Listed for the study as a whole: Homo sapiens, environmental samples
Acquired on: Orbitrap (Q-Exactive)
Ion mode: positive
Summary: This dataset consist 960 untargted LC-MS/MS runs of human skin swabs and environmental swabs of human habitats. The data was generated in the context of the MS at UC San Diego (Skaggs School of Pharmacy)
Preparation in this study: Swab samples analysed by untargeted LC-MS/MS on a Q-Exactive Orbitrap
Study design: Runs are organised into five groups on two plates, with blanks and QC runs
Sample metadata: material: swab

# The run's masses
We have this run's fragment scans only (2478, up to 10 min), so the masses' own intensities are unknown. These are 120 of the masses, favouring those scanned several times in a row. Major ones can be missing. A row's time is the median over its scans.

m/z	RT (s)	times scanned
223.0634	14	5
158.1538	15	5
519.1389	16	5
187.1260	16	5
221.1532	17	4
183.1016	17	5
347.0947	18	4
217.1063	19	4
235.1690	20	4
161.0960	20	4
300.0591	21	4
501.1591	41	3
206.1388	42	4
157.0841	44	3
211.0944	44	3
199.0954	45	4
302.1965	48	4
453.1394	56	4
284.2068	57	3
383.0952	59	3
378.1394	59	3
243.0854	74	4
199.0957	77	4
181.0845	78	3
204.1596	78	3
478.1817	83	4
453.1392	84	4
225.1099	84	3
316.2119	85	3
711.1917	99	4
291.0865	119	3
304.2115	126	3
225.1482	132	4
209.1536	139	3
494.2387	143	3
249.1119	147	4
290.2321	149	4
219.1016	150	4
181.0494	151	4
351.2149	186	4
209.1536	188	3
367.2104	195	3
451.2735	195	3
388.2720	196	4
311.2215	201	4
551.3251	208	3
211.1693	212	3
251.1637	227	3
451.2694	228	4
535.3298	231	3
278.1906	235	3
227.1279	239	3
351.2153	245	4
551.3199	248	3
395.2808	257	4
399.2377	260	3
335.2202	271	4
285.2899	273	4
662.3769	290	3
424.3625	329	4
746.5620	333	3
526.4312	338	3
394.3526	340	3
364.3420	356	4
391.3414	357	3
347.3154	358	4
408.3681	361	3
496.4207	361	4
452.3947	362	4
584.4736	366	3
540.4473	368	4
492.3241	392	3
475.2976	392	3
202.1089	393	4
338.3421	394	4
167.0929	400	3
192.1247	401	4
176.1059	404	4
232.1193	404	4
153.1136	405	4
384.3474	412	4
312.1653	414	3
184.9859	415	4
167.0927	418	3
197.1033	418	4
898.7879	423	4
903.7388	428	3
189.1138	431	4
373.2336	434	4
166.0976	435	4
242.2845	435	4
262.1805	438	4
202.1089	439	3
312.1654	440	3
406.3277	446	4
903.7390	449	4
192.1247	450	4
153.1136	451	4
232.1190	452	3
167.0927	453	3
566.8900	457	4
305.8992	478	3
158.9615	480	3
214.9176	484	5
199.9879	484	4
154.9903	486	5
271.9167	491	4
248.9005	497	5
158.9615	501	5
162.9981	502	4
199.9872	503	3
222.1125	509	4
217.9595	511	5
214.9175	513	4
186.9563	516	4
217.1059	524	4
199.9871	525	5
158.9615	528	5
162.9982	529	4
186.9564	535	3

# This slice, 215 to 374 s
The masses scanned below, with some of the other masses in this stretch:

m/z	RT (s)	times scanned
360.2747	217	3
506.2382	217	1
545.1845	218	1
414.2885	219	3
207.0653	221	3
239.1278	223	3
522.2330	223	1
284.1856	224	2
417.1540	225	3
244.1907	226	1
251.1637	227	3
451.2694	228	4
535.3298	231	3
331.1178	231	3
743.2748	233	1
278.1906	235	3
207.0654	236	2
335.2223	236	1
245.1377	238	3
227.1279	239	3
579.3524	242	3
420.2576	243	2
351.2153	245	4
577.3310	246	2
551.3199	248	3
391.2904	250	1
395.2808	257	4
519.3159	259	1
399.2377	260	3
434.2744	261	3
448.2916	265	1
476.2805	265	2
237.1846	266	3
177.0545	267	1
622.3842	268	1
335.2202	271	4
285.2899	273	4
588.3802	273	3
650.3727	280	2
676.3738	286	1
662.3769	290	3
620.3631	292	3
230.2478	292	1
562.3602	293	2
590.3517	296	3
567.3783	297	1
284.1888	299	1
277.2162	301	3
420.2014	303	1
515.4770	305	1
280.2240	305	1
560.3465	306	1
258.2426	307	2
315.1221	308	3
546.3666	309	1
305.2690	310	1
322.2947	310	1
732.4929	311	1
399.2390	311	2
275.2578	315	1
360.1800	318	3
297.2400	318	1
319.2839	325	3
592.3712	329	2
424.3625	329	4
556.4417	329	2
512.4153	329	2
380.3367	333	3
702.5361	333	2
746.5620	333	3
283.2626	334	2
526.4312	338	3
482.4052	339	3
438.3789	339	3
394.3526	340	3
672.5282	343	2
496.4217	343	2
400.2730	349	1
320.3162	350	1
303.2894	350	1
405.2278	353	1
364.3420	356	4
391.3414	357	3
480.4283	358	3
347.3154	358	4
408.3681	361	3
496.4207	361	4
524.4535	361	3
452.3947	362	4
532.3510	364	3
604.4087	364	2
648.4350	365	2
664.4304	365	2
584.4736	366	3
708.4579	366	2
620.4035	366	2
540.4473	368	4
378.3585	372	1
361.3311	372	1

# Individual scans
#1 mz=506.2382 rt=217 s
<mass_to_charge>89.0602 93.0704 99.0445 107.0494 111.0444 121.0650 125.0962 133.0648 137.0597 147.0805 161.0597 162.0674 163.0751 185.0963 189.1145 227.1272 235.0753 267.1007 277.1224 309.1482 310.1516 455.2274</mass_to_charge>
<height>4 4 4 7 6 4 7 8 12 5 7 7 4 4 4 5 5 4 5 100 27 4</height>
Likely formula C26H32O9 ([M+NH4]+, ion C26H36NO9+).
Assigned peaks: m/z 309.1482 C20H21O3+ loss of C6H15NO6 | m/z 277.1224 C19H17O2+ | m/z 235.0753 C16H11O2+ | m/z 227.1272 C12H19O4+ | m/z 185.0963 C13H13O+ | m/z 161.0597 C10H9O2+ | m/z 147.0805 C10H11O+ | m/z 137.0597 C8H9O2+ | m/z 133.0648 C9H9O+ | m/z 111.0444 C6H7O2+ | m/z 107.0494 C7H7O+ | m/z 89.0602 C4H9O2+

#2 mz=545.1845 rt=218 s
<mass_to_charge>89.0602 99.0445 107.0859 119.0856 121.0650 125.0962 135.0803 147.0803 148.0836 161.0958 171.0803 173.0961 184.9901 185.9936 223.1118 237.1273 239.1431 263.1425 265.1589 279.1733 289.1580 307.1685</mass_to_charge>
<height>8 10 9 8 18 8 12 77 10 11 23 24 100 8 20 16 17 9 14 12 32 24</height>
C28H32O9S, [M+H]+: Prednisolone metasulfobenzoate or an isomer (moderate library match). O=C1C=CC2(C)C(=C1)CCC1C2C(O)CC2(C)C1CCC2(O)C(=O)COC(=O)c1cccc(S(=O)(=O)O)c1.
Assigned peaks: m/z 307.1685 C21H23O2+ | m/z 289.1580 C21H21O+ | m/z 265.1589 C19H21O+ | m/z 263.1425 C19H19O+ | m/z 239.1431 C17H19O+ | m/z 237.1273 C17H17O+ | m/z 223.1118 C16H15O+ | m/z 184.9901 C7H5O4S+ | m/z 173.0961 C12H13O+ | m/z 171.0803 C12H11O+ | m/z 161.0958 C11H13O+ | m/z 147.0803 C10H11O+ | m/z 121.0650 C8H9O+ | m/z 119.0856 C9H11+ | m/z 107.0859 C8H11+

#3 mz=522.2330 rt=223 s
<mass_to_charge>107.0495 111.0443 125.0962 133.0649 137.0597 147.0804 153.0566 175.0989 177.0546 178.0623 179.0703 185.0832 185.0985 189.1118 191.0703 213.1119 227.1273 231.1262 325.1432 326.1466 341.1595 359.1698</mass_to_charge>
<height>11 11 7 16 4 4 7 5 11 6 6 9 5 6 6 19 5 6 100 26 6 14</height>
Likely formula C26H32O10 ([M+NH4]+, ion C26H36NO10+). This scan alone may not settle the call.
Chance of each structure for C26H32O10 [M+NH4]+: Myricatomentoside I, COc1c2ccc(c1OC1OC(CO)C(O)C(O)C1O)CCCCC(=O)CCc1ccc(O)c(c1)O2 (13%) | COc1cc2ccc1Oc1cc(ccc1O)CCC(OC1OC(CO)C(O)C(O)C1O)CC(=O)CC2 (5%) | something else (82%)
Assigned peaks: m/z 359.1698 C17H27O8+ loss of C9H9NO2 | m/z 341.1595 C17H25O7+ loss of C9H11NO3 | m/z 325.1432 C20H21O4+ loss of C6H15NO6 | m/z 227.1273 C12H19O4+ | m/z 213.1119 C11H17O4+ | m/z 191.0703 C11H11O3+ | m/z 189.1118 C9H17O4+ | m/z 179.0703 C10H11O3+ | m/z 177.0546 C10H9O3+ | m/z 147.0804 C10H11O+ | m/z 137.0597 C8H9O2+ | m/z 133.0649 C9H9O+ | m/z 111.0443 C6H7O2+ | m/z 107.0495 C7H7O+

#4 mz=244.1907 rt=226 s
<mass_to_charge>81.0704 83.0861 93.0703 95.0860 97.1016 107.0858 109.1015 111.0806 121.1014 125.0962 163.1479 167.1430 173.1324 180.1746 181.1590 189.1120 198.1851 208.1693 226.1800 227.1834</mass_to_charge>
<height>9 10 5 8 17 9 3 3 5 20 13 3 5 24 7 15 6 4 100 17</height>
[M+H]+ of C13H25NO3. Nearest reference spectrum N-Undecanoylglycine, CCCCCCCCCCC(=O)NCC(=O)O; the fit is partial, so an isomer is as likely. Chain isomers are possible.
Assigned peaks: m/z 226.1800 C13H24NO2+ loss of H2O | m/z 198.1851 C12H24NO+ loss of CH2O2 | m/z 181.1590 C12H21O+ loss of CH5NO2 | m/z 180.1746 C12H22N+ loss of CH2O2 + H2O | m/z 173.1324 C13H17+ | m/z 163.1479 C12H19+ | m/z 121.1014 C9H13+ | m/z 111.0806 C7H11O+ loss of C6H15NO2 | m/z 107.0858 C8H11+ | m/z 97.1016 C7H13+ loss of C6H13NO3 | m/z 95.0860 C7H11+ loss of C6H15NO3 | m/z 83.0861 C6H11+ loss of C7H15NO3 | m/z 81.0704 C6H9+ loss of C7H17NO3

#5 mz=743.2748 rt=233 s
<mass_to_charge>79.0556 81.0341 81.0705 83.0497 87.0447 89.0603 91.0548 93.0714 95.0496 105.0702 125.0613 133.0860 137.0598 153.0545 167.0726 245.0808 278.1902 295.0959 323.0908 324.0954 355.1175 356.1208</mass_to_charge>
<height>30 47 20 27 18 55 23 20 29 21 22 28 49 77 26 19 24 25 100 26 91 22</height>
Low-mass fragments fit 153.0545 C8H9O3+, 133.0860 C6H13O3+, 105.0702 C8H9+, 95.0496 C6H7O+, 91.0548 C7H7+, 89.0603 C4H9O2+, 87.0447 C4H7O2+, 83.0497 C5H7O+, 81.0705 C6H9+, 81.0341 C5H5O+. Often a marker: 133.0860 (polyethylene glycol unit), 91.0548 (benzyl or tropylium), 89.0603 (polyethylene glycol unit); isomers are possible.

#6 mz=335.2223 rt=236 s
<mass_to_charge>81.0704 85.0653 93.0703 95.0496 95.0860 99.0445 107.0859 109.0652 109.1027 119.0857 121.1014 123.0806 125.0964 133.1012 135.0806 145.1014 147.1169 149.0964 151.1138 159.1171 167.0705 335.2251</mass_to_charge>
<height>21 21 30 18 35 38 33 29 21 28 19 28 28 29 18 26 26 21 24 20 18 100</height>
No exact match. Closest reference: 7-ethenyl-1,4a,7-trimethyl-6-oxo-2,3,4,8,8a,9,10,10a-octahydrophenanthrene-1-carboxylic acid, C=CC1(C)CC2CCC3C(C)(C(=O)O)CCCC3(C)C2=CC1=O ([M+H]+ 317.2111), shifted by +18.0106 (+H2O). 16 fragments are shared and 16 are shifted. That gives C20H31O4+. Treat the relationship as a lead only.
Assigned peaks: m/z 335.2251 precursor | m/z 159.1171 C12H15+ loss of C8H16O4 | m/z 149.0964 C10H13O+ loss of C10H18O3 | m/z 147.1169 C11H15+ loss of C9H16O4 | m/z 145.1014 C11H13+ loss of C9H18O4 | m/z 133.1012 C10H13+ | m/z 121.1014 C9H13+ | m/z 119.0857 C9H11+ | m/z 109.0652 C7H9O+ | m/z 107.0859 C8H11+ | m/z 95.0860 C7H11+ | m/z 95.0496 C6H7O+ | m/z 93.0703 C7H9+ | m/z 85.0653 C5H9O+ | m/z 81.0704 C6H9+

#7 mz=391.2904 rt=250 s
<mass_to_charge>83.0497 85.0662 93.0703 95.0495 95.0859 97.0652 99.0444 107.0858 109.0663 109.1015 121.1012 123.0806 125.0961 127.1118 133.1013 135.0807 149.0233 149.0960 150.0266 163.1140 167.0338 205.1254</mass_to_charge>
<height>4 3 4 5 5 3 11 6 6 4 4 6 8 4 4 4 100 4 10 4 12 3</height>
Low-mass fragments fit 107.0858 C8H11+, 99.0444 C5H7O2+, 95.0859 C7H11+.

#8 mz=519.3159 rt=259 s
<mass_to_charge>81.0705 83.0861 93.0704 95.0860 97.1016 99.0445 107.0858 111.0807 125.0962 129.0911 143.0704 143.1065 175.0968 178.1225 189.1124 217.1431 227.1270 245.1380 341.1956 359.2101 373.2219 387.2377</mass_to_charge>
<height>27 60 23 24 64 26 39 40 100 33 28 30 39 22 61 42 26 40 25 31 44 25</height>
Ion C26H47O10+; neutral C26H46O10, RDBE 4; structure open.
Assigned peaks: m/z 387.2377 C20H35O7+ loss of C6H12O3 | m/z 373.2219 C19H33O7+ loss of C7H14O3 | m/z 341.1956 C18H29O6+ loss of C8H18O4 | m/z 245.1380 C12H21O5+ | m/z 227.1270 C12H19O4+ | m/z 217.1431 C11H21O4+ | m/z 189.1124 C9H17O4+ | m/z 175.0968 C8H15O4+ | m/z 143.1065 C8H15O2+ | m/z 143.0704 C7H11O3+ | m/z 129.0911 C7H13O2+ | m/z 111.0807 C7H11O+ | m/z 107.0858 C8H11+ | m/z 99.0445 C5H7O2+ | m/z 97.1016 C7H13+ | m/z 95.0860 C7H11+ | m/z 93.0704 C7H9+ | m/z 83.0861 C6H11+ | m/z 81.0705 C6H9+

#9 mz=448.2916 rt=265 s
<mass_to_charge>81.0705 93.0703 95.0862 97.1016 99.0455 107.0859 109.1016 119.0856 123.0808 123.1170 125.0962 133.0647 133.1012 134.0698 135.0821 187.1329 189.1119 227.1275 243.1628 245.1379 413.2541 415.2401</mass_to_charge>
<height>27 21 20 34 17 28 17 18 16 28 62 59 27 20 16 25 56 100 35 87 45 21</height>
Ion formula C22H42NO8+; adduct and structure open.
Assigned peaks: m/z 413.2541 C22H37O7+ loss of H2O + NH3 | m/z 245.1379 C12H21O5+ | m/z 243.1628 C16H21NO+• | m/z 227.1275 C12H19O4+ | m/z 189.1119 C9H17O4+ | m/z 187.1329 C10H19O3+ | m/z 133.1012 C10H13+ | m/z 133.0647 C9H9O+ | m/z 123.1170 C9H15+ | m/z 119.0856 C9H11+ | m/z 109.1016 C8H13+ | m/z 107.0859 C8H11+ | m/z 97.1016 C7H13+ | m/z 95.0862 C7H11+ | m/z 93.0703 C7H9+ | m/z 81.0705 C6H9+

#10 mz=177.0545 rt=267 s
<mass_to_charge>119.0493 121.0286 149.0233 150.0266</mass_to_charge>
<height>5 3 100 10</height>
Ion formula C10H9O3+; adduct and structure open.
Assigned peaks: m/z 149.0233 C8H5O3+ loss of C2H4 | m/z 119.0493 C8H7O+ loss of C2H2O2

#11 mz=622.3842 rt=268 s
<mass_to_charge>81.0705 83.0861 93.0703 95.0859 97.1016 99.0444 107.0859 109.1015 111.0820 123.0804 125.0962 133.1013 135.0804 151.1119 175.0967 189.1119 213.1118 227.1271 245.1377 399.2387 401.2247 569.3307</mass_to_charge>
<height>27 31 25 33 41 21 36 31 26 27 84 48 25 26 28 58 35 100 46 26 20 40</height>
Tentative formulas, best first: C36H52N3O6+ 0.15. Low-mass fragments fit 151.1119 C10H15O+, 133.1013 C10H13+, 109.1015 C8H13+, 107.0859 C8H11+, 99.0444 C5H7O2+, 97.1016 C7H13+, 95.0859 C7H11+, 93.0703 C7H9+, 83.0861 C6H11+, 81.0705 C6H9+.

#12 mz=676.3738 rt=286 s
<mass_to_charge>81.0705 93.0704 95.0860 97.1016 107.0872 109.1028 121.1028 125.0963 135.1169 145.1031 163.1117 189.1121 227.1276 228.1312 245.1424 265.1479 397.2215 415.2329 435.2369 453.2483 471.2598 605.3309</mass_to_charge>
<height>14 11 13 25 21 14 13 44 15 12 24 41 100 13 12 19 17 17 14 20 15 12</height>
Low-mass fragments fit 163.1117 C11H15O+, 135.1169 C10H15+, 97.1016 C7H13+, 95.0860 C7H11+, 93.0704 C7H9+, 81.0705 C6H9+.

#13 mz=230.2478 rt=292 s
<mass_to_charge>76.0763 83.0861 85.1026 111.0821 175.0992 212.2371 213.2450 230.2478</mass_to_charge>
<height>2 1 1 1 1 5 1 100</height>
Likely formula C14H31NO ([M+H]+, ion C14H32NO+).
Chance of each structure for C14H31NO [M+H]+: 1-(dimethylamino)dodecan-2-ol, CCCCCCCCCCC(O)CN(C)C (13%) | 14-aminotetradecan-4-ol, CCCC(O)CCCCCCCCCCN (6%) | 1-amino-4-pentylnonan-2-ol, CCCCCC(CCCCC)CC(O)CN (5%) | something else (76%)
Assigned peaks: m/z 230.2478 precursor | m/z 212.2371 C14H30N+ loss of H2O | m/z 83.0861 C6H11+ | m/z 76.0763 C3H10NO+ loss of C11H22

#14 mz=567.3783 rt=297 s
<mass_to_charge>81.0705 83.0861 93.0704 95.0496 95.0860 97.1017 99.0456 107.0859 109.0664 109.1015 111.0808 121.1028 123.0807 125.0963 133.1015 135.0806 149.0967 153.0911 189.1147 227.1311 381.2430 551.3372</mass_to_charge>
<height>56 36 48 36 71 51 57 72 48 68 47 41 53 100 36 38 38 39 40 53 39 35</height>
Low-mass fragments fit 149.0967 C10H13O+, 133.1015 C10H13+, 111.0808 C7H11O+, 109.1015 C8H13+, 107.0859 C8H11+, 97.1017 C7H13+, 95.0860 C7H11+, 95.0496 C6H7O+, 93.0704 C7H9+, 83.0861 C6H11+.

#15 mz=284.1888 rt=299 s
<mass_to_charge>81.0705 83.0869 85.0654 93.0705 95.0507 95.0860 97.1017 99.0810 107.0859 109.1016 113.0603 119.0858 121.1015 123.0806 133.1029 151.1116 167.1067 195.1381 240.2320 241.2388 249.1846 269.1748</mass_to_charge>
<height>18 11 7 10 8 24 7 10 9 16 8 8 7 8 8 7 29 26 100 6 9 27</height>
Low-mass fragments fit 121.1015 C9H13+, 119.0858 C9H11+, 109.1016 C8H13+, 107.0859 C8H11+, 97.1017 C7H13+, 95.0860 C7H11+, 93.0705 C7H9+, 81.0705 C6H9+.

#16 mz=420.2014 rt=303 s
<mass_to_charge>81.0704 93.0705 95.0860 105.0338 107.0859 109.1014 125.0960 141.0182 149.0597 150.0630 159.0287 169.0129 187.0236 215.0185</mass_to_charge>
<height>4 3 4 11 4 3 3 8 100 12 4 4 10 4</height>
Tentatively 2-[2-[2-(2-benzoyloxyethoxy)ethoxy]ethoxy]ethyl benzoate, O=C(OCCOCCOCCOCCOC(=O)c1ccccc1)c1ccccc1 (C22H26O7, [M+NH4]+). This scan alone may not settle the call.
Chance of each structure for C22H26O7 [M+NH4]+: 2-[2-[2-(2-benzoyloxyethoxy)ethoxy]ethoxy]ethyl benzoate, O=C(OCCOCCOCCOCCOC(=O)c1ccccc1)c1ccccc1 (65%) | something else (35%)
Assigned peaks: m/z 187.0236 C7H7O6+ | m/z 169.0129 C7H5O5+ | m/z 149.0597 C9H9O2+ | m/z 141.0182 C6H5O4+ | m/z 105.0338 C7H5O+ | m/z 95.0860 C7H11+

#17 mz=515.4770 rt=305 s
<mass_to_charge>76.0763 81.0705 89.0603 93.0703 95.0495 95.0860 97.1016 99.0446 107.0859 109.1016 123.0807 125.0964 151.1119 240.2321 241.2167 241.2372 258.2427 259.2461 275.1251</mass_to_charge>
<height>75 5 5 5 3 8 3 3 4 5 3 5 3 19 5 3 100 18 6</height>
Ion formula C30H63N2O4+; adduct and structure open.
Assigned peaks: m/z 258.2427 C15H32NO2+ | m/z 241.2167 C15H29O2+ | m/z 240.2321 C15H30NO+ | m/z 109.1016 C8H13+ | m/z 107.0859 C8H11+ | m/z 95.0860 C7H11+ | m/z 93.0703 C7H9+ | m/z 81.0705 C6H9+ | m/z 76.0763 C3H10NO+

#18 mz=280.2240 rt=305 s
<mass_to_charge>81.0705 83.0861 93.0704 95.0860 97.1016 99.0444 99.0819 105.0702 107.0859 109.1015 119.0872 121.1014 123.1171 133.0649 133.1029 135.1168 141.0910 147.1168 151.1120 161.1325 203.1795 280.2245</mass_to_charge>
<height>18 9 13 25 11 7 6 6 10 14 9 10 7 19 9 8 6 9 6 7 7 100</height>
A weak lead: FA 12:0 amide of isopropanolamine, C15H31NO2, [M+Na]+. This ion alone may not settle the call.
Assigned peaks: m/z 280.2245 precursor | m/z 203.1795 C15H23+ | m/z 161.1325 C12H17+ | m/z 151.1120 C10H15O+ | m/z 147.1168 C11H15+ | m/z 141.0910 C8H13O2+ | m/z 135.1168 C10H15+ | m/z 123.1171 C9H15+ | m/z 121.1014 C9H13+ | m/z 109.1015 C8H13+ | m/z 107.0859 C8H11+ | m/z 105.0702 C8H9+ | m/z 99.0444 C5H7O2+ | m/z 97.1016 C7H13+ loss of C8H18NNaO2 | m/z 95.0860 C7H11+ | m/z 93.0704 C7H9+ | m/z 83.0861 C6H11+ loss of C9H20NNaO2 | m/z 81.0705 C6H9+

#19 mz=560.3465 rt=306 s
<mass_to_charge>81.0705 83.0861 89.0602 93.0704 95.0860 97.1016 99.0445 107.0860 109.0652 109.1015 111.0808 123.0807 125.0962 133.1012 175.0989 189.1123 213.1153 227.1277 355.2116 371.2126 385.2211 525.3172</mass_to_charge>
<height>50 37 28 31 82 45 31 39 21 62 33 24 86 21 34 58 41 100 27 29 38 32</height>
Low-mass fragments fit 133.1012 C10H13+, 111.0808 C7H11O+, 109.1015 C8H13+, 109.0652 C7H9O+, 107.0860 C8H11+, 99.0445 C5H7O2+, 97.1016 C7H13+, 95.0860 C7H11+, 93.0704 C7H9+, 89.0602 C4H9O2+, 83.0861 C6H11+, 81.0705 C6H9+. Often a marker: 89.0602 (polyethylene glycol unit); isomers are possible.

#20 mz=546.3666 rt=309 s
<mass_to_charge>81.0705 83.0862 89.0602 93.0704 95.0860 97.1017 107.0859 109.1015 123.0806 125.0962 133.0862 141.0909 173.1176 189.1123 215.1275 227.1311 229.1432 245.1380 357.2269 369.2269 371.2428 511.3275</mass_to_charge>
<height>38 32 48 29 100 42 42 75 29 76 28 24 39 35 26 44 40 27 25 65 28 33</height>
Low-mass fragments fit 173.1176 C9H17O3+, 141.0909 C8H13O2+, 133.0862 C6H13O3+, 109.1015 C8H13+, 107.0859 C8H11+, 97.1017 C7H13+, 95.0860 C7H11+, 93.0704 C7H9+, 89.0602 C4H9O2+, 83.0862 C6H11+, 81.0705 C6H9+. Often a marker: 133.0862 (polyethylene glycol unit), 89.0602 (polyethylene glycol unit); isomers are possible.

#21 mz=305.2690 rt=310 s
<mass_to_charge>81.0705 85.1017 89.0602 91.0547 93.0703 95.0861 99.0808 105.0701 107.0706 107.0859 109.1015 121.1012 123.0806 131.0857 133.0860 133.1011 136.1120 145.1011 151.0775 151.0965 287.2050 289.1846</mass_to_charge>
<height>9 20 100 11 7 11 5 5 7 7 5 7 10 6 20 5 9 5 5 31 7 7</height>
Tentatively 2-[2-(2-undecoxyethoxy)ethoxy]ethanol, CCCCCCCCCCCOCCOCCOCCO or a related isomer (C17H36O4, [M+H]+).
Assigned peaks: m/z 151.0965 C6H15O4+ loss of C11H22 | m/z 133.1011 C10H13+ | m/z 121.1012 C9H13+ | m/z 109.1015 C8H13+ | m/z 107.0859 C8H11+ | m/z 107.0706 C4H11O3+ loss of C13H26O | m/z 105.0701 C8H9+ | m/z 99.0808 C6H11O+ | m/z 95.0861 C7H11+ | m/z 93.0703 C7H9+ | m/z 91.0547 C7H7+ | m/z 85.1017 C6H13+ | m/z 81.0705 C6H9+

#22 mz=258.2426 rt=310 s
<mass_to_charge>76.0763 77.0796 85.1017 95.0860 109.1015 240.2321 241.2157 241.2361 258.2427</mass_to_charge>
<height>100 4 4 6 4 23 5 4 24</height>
Elutes with scan 18, and the two masses fit one molecule, C15H31NO2, as [M+Na]+ there and [M+H]+ here. Without that clue: Level 2: Lauric isopropanolamide | C15H31NO2 | [M+H]+ | CCCCCCCCCCCC(=O)NCC(C)O Branching and double-bond position are not determined by this spectrum.
Assigned peaks: m/z 258.2427 precursor | m/z 241.2157 C15H29O2+ loss of NH3 | m/z 240.2321 C15H30NO+ loss of H2O | m/z 109.1015 C8H13+ | m/z 95.0860 C7H11+ | m/z 85.1017 C6H13+ loss of C9H19NO2 | m/z 76.0763 C3H10NO+ loss of C12H22O

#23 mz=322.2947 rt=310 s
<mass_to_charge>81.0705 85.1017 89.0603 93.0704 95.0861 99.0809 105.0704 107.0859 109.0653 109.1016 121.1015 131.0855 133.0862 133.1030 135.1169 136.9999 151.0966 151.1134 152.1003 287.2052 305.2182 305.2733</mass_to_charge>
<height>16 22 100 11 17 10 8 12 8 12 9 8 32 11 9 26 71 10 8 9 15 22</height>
Appears at about the same time as scan 21, and the two masses fit one molecule, C17H36O4, as [M+H]+ there and [M+NH4]+ here. That would make the ion C17H40NO4+.
Chance of each structure for C17H36O4 [M+NH4]+: 2-[2-(2-undecoxyethoxy)ethoxy]ethanol, CCCCCCCCCCCOCCOCCOCCO (47%) | something else (53%)
Assigned peaks: m/z 151.0966 C6H15O4+ loss of C11H25N | m/z 135.1169 C10H15+ | m/z 121.1015 C9H13+ | m/z 109.1016 C8H13+ | m/z 109.0653 C7H9O+ | m/z 107.0859 C8H11+ | m/z 105.0704 C8H9+ | m/z 99.0809 C6H11O+ | m/z 95.0861 C7H11+ | m/z 93.0704 C7H9+ | m/z 85.1017 C6H13+ | m/z 81.0705 C6H9+

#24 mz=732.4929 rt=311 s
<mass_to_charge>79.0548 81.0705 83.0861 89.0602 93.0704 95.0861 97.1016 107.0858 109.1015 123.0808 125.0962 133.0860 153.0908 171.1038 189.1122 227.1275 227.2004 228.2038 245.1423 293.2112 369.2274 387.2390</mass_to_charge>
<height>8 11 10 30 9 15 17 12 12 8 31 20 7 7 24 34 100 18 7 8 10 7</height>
Low-mass fragments fit 133.0860 C6H13O3+, 109.1015 C8H13+, 107.0858 C8H11+, 97.1016 C7H13+, 95.0861 C7H11+, 93.0704 C7H9+, 89.0602 C4H9O2+, 83.0861 C6H11+, 81.0705 C6H9+, 79.0548 C6H7+. Often a marker: 133.0860 (polyethylene glycol unit), 89.0602 (polyethylene glycol unit); isomers are possible.

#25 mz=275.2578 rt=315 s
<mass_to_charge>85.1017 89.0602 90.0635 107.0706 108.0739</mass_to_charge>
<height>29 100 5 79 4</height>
Ion formula C16H35O3+; adduct and structure open. Class: Organooxygen compounds.
Assigned peaks: m/z 107.0706 C4H11O3+ loss of C12H24 | m/z 85.1017 C6H13+ loss of C10H22O3

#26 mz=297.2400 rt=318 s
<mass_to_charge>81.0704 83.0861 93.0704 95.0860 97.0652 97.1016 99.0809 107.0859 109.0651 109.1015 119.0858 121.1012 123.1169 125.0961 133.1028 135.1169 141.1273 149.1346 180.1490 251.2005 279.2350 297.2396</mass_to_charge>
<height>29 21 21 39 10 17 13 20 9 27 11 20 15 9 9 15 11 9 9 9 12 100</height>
Tentatively 2-(2-dodecoxyethoxy)ethanol, CCCCCCCCCCCCOCCOCCO or a related isomer (C16H34O3, [M+Na]+). This ion alone may not settle the call.
Assigned peaks: m/z 297.2396 precursor | m/z 141.1273 C9H17O+ | m/z 135.1169 C10H15+ | m/z 123.1169 C9H15+ | m/z 121.1012 C9H13+ | m/z 109.1015 C8H13+ | m/z 107.0859 C8H11+ | m/z 99.0809 C6H11O+ | m/z 97.1016 C7H13+ | m/z 97.0652 C6H9O+ | m/z 95.0860 C7H11+ | m/z 93.0704 C7H9+ | m/z 83.0861 C6H11+ | m/z 81.0704 C6H9+

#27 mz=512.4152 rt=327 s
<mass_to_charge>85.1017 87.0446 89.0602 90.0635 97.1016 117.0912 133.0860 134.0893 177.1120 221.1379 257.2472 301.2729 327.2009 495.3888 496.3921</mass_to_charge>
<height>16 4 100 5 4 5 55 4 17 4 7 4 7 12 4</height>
Ion formula C26H58NO8+; adduct and structure open.
Assigned peaks: m/z 495.3888 C26H55O8+ loss of NH3 | m/z 327.2009 C14H31O8+ loss of C12H27N | m/z 257.2472 C16H33O2+ | m/z 177.1120 C8H17O4+ | m/z 133.0860 C6H13O3+ | m/z 117.0912 C6H13O2+ | m/z 89.0602 C4H9O2+ | m/z 87.0446 C4H7O2+ | m/z 85.1017 C6H13+

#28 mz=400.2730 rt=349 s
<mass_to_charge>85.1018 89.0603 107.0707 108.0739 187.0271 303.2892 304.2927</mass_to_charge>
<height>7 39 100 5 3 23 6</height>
Tentatively 2-(2-tetradecoxyethoxy)ethyl hydrogen sulfate, CCCCCCCCCCCCCCOCCOCCOS(=O)(=O)O or a related isomer (C18H38O6S, [M+NH4]+).
Assigned peaks: m/z 303.2892 C18H39O3+ loss of H3NO3S | m/z 107.0707 C4H11O3+ | m/z 89.0603 C4H9O2+ | m/z 85.1018 C6H13+

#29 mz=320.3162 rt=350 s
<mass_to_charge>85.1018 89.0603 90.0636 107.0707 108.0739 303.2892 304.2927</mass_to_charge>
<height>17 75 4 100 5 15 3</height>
Likely formula C18H38O3 ([M+NH4]+, ion C18H42NO3+).
Chance of each structure for C18H38O3 [M+NH4]+: 2-(2-tetradecoxyethoxy)ethanol, CCCCCCCCCCCCCCOCCOCCO (25%) | CC(C)CCCCCCCCCCCOCCOCCO (in silico) (4%) | something else (71%)
Assigned peaks: m/z 303.2892 C18H39O3+ loss of NH3 | m/z 107.0707 C4H11O3+ | m/z 85.1018 C6H13+

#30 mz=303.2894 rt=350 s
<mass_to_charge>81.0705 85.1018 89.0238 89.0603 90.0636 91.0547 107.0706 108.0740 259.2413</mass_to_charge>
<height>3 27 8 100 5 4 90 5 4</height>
Appears at about the same time as scan 29, and together they fit one molecule, C18H38O3, as [M+NH4]+ there and [M+H]+ here. Tentatively 2-(2-tetradecoxyethoxy)ethanol, CCCCCCCCCCCCCCOCCOCCO or a related isomer (C18H38O3, [M+H]+).
Assigned peaks: m/z 107.0706 C4H11O3+ loss of C14H28 | m/z 85.1018 C6H13+

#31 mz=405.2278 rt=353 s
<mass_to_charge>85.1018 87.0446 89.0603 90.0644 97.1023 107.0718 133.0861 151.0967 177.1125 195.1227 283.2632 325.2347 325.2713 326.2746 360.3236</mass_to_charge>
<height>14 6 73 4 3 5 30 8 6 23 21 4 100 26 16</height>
Elutes with scan 28, and together they fit one molecule, C18H38O6S, as [M+NH4]+ there and [M+Na]+ here. That would make the ion C18H38NaO6S+.
Chance of each structure for C18H38O6S [M+Na]+: 2-(2-tetradecoxyethoxy)ethyl hydrogen sulfate, CCCCCCCCCCCCCCOCCOCCOS(=O)(=O)O (17%) | CCCCCCCCCCCCCCCOCC(O)COS(=O)(=O)O (in silico) (4%) | something else (79%)
Assigned peaks: m/z 325.2713 C18H38NaO3+ loss of SO3 | m/z 195.1227 C8H19O5+ | m/z 177.1125 C8H17O4+ | m/z 151.0967 C6H15O4+ | m/z 133.0861 C6H13O3+ | m/z 89.0603 C4H9O2+ | m/z 87.0446 C4H7O2+ | m/z 85.1018 C6H13+

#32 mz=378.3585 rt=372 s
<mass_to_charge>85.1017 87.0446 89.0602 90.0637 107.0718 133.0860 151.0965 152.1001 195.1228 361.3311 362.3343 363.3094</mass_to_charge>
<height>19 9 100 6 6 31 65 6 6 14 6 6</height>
Tentatively 2-[2-(2-pentadecoxyethoxy)ethoxy]ethanol, CCCCCCCCCCCCCCCOCCOCCOCCO or a related isomer (C21H44O4, [M+NH4]+).
Assigned peaks: m/z 361.3311 C21H45O4+ loss of NH3 | m/z 151.0965 C6H15O4+ | m/z 87.0446 C4H7O2+ | m/z 85.1017 C6H13+

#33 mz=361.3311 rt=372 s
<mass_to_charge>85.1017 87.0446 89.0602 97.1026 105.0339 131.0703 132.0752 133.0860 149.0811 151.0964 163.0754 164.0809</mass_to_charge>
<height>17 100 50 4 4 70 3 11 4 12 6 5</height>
Comes out with scan 32, and together they fit one molecule, C21H44O4, as [M+NH4]+ there and [M+H]+ here. So this ion is probably C21H45O4+.
Assigned peaks: m/z 151.0964 C6H15O4+ | m/z 149.0811 C6H13O4+ | m/z 131.0703 C6H11O3+ | m/z 87.0446 C4H7O2+ | m/z 85.1017 C6H13+

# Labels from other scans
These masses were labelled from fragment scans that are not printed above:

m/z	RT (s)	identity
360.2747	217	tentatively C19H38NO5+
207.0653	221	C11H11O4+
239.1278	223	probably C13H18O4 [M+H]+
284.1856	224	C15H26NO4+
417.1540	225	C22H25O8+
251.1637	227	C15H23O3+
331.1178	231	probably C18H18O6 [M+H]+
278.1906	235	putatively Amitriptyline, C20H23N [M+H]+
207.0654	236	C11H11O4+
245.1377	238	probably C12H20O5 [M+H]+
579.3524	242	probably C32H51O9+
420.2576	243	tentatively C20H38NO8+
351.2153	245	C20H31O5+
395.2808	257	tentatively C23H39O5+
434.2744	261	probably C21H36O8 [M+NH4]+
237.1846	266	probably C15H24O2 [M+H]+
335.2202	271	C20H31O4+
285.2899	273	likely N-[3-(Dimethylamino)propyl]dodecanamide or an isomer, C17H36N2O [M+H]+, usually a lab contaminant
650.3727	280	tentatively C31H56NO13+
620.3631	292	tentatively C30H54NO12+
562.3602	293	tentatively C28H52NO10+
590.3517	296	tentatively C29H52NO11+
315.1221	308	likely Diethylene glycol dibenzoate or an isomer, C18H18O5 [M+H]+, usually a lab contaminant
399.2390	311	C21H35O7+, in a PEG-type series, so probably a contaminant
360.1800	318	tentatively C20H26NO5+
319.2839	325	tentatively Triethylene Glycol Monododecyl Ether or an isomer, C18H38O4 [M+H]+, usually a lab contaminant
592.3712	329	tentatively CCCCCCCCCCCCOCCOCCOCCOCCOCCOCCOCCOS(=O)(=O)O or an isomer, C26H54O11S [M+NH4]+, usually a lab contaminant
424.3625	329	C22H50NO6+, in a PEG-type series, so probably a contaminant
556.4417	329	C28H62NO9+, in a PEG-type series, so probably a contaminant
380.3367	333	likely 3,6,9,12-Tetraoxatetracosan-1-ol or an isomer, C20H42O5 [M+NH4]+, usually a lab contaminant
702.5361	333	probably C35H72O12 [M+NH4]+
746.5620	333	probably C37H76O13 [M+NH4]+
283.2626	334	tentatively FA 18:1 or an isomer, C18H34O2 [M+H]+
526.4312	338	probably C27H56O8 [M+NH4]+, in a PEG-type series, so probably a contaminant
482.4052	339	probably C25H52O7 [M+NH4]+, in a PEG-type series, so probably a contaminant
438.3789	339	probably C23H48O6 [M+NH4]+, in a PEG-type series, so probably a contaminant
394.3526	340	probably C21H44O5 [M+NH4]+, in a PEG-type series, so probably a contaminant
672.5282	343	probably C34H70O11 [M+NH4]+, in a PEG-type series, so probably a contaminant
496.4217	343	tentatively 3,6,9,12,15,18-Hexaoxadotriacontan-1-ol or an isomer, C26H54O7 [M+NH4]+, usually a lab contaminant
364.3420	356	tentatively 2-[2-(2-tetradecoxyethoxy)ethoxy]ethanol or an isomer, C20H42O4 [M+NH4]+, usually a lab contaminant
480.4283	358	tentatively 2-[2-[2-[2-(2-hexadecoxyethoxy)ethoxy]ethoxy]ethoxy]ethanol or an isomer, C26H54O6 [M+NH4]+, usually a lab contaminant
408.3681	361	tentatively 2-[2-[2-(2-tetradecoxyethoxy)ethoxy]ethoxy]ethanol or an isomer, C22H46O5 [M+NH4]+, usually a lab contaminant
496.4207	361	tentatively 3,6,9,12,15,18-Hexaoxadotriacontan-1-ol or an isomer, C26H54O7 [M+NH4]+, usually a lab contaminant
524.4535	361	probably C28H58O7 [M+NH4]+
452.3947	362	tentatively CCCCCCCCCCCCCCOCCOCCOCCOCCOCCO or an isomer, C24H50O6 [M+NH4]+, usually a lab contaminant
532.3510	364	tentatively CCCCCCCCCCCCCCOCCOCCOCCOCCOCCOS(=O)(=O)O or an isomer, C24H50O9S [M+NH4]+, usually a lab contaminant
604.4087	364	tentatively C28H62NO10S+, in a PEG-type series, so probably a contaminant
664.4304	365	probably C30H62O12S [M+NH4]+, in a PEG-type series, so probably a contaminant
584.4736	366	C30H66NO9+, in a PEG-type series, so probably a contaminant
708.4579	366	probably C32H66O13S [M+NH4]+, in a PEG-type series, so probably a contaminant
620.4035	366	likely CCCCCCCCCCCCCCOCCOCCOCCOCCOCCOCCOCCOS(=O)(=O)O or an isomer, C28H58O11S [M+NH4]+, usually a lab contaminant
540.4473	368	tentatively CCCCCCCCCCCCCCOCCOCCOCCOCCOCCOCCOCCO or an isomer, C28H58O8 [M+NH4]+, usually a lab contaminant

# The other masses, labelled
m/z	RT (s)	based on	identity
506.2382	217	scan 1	probably C26H32O9 [M+NH4]+
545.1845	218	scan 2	tentatively Prednisolone metasulfobenzoate or an isomer, C28H32O9S [M+H]+
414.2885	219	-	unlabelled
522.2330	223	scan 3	probably C26H32O10 [M+NH4]+
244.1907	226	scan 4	tentatively N-Undecanoylglycine or an isomer, C13H25NO3 [M+H]+
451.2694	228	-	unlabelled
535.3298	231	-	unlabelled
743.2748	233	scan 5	unlabelled
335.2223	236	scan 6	C20H31O4+
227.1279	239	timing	probably [M+H-H2O]+ of the molecule that gives 245.1377 (C12H20O5)
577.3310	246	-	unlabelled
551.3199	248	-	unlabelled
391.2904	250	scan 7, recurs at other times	unlabelled (perhaps background, or a peak's tail)
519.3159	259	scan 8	C26H47O10+
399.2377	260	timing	probably [M+H-H2O]+ of the molecule that gives 434.2744 (C21H36O8)
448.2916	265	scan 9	C22H42NO8+
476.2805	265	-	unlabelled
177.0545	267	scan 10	C10H9O3+
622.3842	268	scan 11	unlabelled
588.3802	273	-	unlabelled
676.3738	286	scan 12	unlabelled
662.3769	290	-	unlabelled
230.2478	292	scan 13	probably C14H31NO [M+H]+
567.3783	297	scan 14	unlabelled
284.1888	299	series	probably an ethoxylated polymer, in a series 44.026 Da apart in neutral mass
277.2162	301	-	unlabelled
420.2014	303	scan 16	tentatively 2-[2-[2-(2-benzoyloxyethoxy)ethoxy]ethoxy]ethyl benzoate, C22H26O7 [M+NH4]+, usually a lab contaminant
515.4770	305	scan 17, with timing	probably [2M+H]+ of the molecule that gives 258.2426 (putatively Lauric isopropanolamide or an isomer)
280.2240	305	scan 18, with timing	probably [M+Na]+ of the molecule that gives 258.2426 (putatively Lauric isopropanolamide or an isomer)
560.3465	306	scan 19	unlabelled
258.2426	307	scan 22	putatively Lauric isopropanolamide or an isomer, C15H31NO2 [M+H]+
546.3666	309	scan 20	unlabelled
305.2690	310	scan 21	tentatively 2-[2-(2-undecoxyethoxy)ethoxy]ethanol or an isomer, C17H36O4 [M+H]+, usually a lab contaminant
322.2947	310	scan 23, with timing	probably [M+NH4]+ of the molecule that gives 305.2690 (tentatively 2-[2-(2-undecoxyethoxy)ethoxy]ethanol or an isomer), usually a lab contaminant
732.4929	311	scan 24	unlabelled
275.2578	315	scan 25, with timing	probably [M+H]+ of the molecule that gives 297.2400 (tentatively 2-(2-dodecoxyethoxy)ethanol or an isomer), usually a lab contaminant
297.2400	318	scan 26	tentatively 2-(2-dodecoxyethoxy)ethanol or an isomer, C16H34O3 [M+Na]+, usually a lab contaminant
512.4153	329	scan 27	C26H58NO8+, in a PEG-type series, so probably a contaminant
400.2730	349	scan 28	tentatively 2-(2-tetradecoxyethoxy)ethyl hydrogen sulfate or an isomer, C18H38O6S [M+NH4]+, usually a lab contaminant
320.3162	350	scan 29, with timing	probably [M+NH4]+ of the molecule that gives 303.2894 (tentatively 2-(2-tetradecoxyethoxy)ethanol or an isomer), usually a lab contaminant
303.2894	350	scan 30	tentatively 2-(2-tetradecoxyethoxy)ethanol or an isomer, C18H38O3 [M+H]+, usually a lab contaminant
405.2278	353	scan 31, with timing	probably [M+Na]+ of the molecule that gives 400.2730 (C18H38O6S), usually a lab contaminant
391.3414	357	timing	probably [M+H]+ of the molecule that gives 408.3681 (C22H46O5), usually a lab contaminant
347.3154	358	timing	probably [M+H]+ of the molecule that gives 364.3420 (tentatively 2-[2-(2-tetradecoxyethoxy)ethoxy]ethanol or an isomer), usually a lab contaminant
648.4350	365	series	probably an ethoxylated polymer, in a series 44.026 Da apart in neutral mass
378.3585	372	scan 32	tentatively 2-[2-(2-pentadecoxyethoxy)ethoxy]ethanol or an isomer, C21H44O4 [M+NH4]+, usually a lab contaminant
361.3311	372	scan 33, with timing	probably [M+H]+ of the molecule that gives 378.3585 (tentatively 2-[2-(2-pentadecoxyethoxy)ethoxy]ethanol or an isomer), usually a lab contaminant

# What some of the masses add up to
- At 238 s, 2 masses probably come from one molecule, C12H20O5: 245.1377 [M+H]+ and 227.1279 [M+H-H2O]+.
- At 261 s, 2 masses probably come from one molecule, C21H36O8: 434.2744 [M+NH4]+ and 399.2377 [M+H-H2O]+.
- At 307 s, 3 masses probably come from one molecule, putatively Lauric isopropanolamide or an isomer (C15H31NO2): 258.2426 [M+H]+, 280.2240 [M+Na]+ and 515.4770 [2M+H]+.
- At 310 s, 2 masses probably come from one molecule, tentatively 2-[2-(2-undecoxyethoxy)ethoxy]ethanol or an isomer (C17H36O4), usually a lab contaminant: 305.2690 [M+H]+ and 322.2947 [M+NH4]+.
- At 318 s, 2 masses probably come from one molecule, tentatively 2-(2-dodecoxyethoxy)ethanol or an isomer (C16H34O3), usually a lab contaminant: 297.2400 [M+Na]+ and 275.2578 [M+H]+.
- At 349 s, 2 masses probably come from one molecule, tentatively 2-(2-tetradecoxyethoxy)ethyl hydrogen sulfate or an isomer (C18H38O6S), usually a lab contaminant: 400.2730 [M+NH4]+ and 405.2278 [M+Na]+.
- At 350 s, 2 masses probably come from one molecule, tentatively 2-(2-tetradecoxyethoxy)ethanol or an isomer (C18H38O3), usually a lab contaminant: 303.2894 [M+H]+ and 320.3162 [M+NH4]+.
- At 356 s, 2 masses probably come from one molecule, tentatively 2-[2-(2-tetradecoxyethoxy)ethoxy]ethanol or an isomer (C20H42O4), usually a lab contaminant: 364.3420 [M+NH4]+ and 347.3154 [M+H]+.
- At 361 s, 2 masses probably come from one molecule, tentatively 2-[2-[2-(2-tetradecoxyethoxy)ethoxy]ethoxy]ethanol or an isomer (C22H46O5), usually a lab contaminant: 408.3681 [M+NH4]+ and 391.3414 [M+H]+.
- At 372 s, 2 masses probably come from one molecule, tentatively 2-[2-(2-pentadecoxyethoxy)ethoxy]ethanol or an isomer (C21H44O4), usually a lab contaminant: 378.3585 [M+NH4]+ and 361.3311 [M+H]+.